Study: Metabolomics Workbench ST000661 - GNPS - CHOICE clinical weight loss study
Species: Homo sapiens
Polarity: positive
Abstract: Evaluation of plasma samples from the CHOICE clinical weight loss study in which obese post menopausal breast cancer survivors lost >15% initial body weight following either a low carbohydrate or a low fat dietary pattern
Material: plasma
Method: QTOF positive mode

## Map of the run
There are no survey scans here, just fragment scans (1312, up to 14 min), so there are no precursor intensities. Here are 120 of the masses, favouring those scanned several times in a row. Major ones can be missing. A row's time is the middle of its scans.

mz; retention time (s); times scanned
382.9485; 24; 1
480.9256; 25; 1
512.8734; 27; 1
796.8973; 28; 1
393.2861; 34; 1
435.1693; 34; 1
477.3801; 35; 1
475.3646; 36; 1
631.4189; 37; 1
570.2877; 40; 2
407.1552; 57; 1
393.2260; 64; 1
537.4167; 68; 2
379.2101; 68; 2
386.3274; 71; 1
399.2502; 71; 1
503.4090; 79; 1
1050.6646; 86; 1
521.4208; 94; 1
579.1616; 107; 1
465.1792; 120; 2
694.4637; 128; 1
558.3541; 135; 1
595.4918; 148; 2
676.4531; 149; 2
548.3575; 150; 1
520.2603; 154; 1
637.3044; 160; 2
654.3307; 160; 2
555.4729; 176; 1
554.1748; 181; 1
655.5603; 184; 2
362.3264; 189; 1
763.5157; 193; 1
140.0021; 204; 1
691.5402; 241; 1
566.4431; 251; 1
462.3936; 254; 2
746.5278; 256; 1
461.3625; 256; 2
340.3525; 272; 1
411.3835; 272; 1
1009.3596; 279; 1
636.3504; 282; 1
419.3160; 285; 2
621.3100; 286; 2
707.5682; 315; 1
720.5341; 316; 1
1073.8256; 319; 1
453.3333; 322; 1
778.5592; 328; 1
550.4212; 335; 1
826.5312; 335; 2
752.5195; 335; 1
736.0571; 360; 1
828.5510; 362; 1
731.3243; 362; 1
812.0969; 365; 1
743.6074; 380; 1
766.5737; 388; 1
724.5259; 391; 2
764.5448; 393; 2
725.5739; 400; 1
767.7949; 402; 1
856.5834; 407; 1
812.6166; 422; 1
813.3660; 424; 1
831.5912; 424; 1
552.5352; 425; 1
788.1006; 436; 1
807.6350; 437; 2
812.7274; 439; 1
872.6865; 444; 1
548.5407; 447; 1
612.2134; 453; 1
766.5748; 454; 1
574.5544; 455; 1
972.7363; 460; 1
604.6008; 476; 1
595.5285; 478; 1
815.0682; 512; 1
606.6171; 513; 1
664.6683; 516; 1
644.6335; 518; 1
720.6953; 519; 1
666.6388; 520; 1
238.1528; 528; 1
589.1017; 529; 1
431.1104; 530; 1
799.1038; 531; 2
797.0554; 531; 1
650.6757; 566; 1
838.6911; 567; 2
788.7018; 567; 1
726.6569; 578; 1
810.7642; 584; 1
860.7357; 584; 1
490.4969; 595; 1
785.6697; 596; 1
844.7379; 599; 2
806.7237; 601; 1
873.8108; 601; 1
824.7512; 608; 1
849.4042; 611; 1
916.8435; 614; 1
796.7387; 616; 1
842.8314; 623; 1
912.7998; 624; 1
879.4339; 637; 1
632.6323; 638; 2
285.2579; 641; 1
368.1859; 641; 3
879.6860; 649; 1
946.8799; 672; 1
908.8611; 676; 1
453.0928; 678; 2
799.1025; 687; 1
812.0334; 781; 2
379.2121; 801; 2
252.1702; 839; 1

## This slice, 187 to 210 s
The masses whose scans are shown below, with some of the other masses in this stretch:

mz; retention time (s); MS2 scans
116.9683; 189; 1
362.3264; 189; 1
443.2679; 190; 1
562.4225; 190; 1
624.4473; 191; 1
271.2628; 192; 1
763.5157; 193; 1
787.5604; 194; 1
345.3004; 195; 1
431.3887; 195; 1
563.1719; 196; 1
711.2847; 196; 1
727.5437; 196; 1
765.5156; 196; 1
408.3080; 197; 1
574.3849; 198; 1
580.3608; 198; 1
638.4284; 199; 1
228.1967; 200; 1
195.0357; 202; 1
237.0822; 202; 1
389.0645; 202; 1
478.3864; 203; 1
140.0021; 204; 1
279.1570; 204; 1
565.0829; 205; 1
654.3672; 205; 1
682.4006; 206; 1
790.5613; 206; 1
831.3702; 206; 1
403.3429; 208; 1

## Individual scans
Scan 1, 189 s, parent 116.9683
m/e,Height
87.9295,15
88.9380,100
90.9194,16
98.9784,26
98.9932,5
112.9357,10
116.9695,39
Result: Likely inorganic or metal-containing ion. Confidence 0.80.

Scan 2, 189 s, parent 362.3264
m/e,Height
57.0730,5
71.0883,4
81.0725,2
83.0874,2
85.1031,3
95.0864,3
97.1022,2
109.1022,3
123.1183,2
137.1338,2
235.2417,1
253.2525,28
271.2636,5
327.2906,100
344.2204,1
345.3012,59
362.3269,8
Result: Probably MG 17:0, C20H40O4, as [M+NH4]+. Confidence 0.83.
Fragment ions:
  362.3269: precursor
  345.3012: C20H41O4+
  327.2906: C20H39O3+
  271.2636: C17H35O2+
  253.2525: C17H33O+

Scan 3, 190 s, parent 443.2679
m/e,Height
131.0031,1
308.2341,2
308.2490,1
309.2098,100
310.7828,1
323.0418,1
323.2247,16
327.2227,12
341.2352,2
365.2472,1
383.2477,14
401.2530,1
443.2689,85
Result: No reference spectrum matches. Tentative formulas, best first: C21H39N4O4S+, score 0.19. Mass differences fit C2H4O2 to 383.2477.

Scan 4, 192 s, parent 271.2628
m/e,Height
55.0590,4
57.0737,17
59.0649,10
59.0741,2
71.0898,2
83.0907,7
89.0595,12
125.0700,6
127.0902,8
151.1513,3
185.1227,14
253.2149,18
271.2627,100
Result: Ion formula probably C17H35O2+.

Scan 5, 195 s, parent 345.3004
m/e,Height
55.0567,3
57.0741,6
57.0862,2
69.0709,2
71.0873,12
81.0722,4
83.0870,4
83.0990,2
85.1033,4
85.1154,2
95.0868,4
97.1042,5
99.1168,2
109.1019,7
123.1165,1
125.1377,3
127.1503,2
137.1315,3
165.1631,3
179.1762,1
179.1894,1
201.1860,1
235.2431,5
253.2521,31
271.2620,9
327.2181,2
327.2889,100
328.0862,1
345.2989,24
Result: Tentatively the lipid MG 17:0 (C20H40O4, [M+H]+). A better scan would help confirm this. Confidence 0.58.
Fragment ions:
  345.2989: precursor
  327.2889: C20H39O3+
  253.2521: C17H33O+
  235.2431: C17H31+
  109.1019: C8H13+

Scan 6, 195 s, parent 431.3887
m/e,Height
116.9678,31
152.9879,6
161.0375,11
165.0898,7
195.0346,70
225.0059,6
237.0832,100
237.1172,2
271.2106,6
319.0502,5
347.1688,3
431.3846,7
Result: Ion formula probably C29H51O2+. Much of the strong signal is not assigned to this ion.

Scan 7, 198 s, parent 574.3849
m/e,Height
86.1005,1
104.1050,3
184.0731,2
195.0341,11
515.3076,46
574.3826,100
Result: Ion formula C28H58NNaO7P+; adduct and structure open.

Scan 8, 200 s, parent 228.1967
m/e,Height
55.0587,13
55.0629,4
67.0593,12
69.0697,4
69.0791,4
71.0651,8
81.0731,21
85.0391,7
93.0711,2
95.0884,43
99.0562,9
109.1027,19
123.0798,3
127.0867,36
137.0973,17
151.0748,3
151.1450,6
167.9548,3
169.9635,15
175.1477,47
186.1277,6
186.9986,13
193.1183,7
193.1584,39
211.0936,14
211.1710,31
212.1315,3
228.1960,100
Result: Ion formula C13H26NO2+; adduct and structure open. A better scan would help confirm this.

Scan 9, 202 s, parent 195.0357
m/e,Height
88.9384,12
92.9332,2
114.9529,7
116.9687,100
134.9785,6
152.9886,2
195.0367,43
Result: Likely inorganic or metal-containing ion. Confidence 0.80.

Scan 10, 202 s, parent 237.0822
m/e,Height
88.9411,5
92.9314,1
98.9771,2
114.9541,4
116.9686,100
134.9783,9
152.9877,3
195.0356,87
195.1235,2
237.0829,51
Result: Likely inorganic or metal-containing ion. Confidence 0.93.

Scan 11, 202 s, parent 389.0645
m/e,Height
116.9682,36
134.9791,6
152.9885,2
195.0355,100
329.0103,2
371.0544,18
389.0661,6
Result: Possibly a dimer of the ion at 195.0355. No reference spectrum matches. No formula scored well. Mass differences fit H2O to 371.0544.

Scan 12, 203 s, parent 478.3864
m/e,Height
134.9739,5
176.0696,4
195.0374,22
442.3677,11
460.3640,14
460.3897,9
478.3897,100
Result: Ion formula probably C29H52NO4+. A better scan would help confirm this.

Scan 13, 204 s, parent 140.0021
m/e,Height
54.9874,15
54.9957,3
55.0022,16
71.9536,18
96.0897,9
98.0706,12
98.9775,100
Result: Likely inorganic or metal-containing ion. Confidence 0.80.

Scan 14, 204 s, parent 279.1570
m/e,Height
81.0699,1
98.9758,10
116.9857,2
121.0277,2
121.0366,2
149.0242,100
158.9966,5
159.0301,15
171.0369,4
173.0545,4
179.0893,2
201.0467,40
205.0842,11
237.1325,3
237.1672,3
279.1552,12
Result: Likely calcium adduct ion: CaC10H27N2O4+. Confidence 0.73.

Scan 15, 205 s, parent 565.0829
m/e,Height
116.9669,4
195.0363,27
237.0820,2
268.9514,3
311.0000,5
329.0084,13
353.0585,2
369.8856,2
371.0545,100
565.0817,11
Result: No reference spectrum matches. Tentative formulas, best first: C16H27N2O16P2+, score 0.28.

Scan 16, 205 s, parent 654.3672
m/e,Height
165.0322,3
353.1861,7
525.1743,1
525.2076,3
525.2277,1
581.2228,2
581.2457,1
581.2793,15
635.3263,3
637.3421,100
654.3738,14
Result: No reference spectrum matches. No formula scored well. Mass differences fit NH3 to 637.3421.

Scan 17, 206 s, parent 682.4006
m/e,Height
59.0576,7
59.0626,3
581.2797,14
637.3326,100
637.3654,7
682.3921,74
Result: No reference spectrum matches. Tentative formulas, best first: C32H60NO14+, score 0.39.

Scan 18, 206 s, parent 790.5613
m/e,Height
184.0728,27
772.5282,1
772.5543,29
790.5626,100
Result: Ion formula probably C42H81NO10P+.

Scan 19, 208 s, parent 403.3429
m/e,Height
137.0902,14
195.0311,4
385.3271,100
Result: Ion formula probably C23H47O5+. A better scan would help confirm this.

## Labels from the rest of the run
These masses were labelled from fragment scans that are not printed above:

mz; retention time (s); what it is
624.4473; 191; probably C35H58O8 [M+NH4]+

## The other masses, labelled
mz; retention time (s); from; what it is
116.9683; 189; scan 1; probably an inorganic or metal-containing ion
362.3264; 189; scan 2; likely MG 17:0, C20H40O4 [M+NH4]+
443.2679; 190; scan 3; unassigned
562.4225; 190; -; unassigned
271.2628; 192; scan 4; tentatively C17H35O2+
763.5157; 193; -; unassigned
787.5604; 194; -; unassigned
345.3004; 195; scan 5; tentatively MG 17:0, C20H40O4 [M+H]+
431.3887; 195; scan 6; tentatively C29H51O2+ (the spectrum may be mixed)
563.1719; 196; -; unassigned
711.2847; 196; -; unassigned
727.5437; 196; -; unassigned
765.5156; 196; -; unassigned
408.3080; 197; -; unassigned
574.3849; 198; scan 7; probably C28H58NNaO7P+
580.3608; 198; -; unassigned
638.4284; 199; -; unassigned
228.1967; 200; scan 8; probably C13H26NO2+
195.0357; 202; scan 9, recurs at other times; probably an inorganic or metal-containing ion (perhaps background, or a peak's tail)
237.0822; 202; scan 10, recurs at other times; probably an inorganic or metal-containing ion (perhaps background, or a peak's tail)
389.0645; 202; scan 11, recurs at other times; unassigned (perhaps background, or a peak's tail)
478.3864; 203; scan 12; tentatively C29H52NO4+
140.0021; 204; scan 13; probably an inorganic or metal-containing ion
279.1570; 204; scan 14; probably a calcium adduct ion
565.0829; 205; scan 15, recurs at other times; unassigned (perhaps background, or a peak's tail)
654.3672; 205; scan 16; unassigned
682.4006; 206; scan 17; unassigned
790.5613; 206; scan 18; tentatively C42H81NO10P+
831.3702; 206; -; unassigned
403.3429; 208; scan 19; tentatively C23H47O5+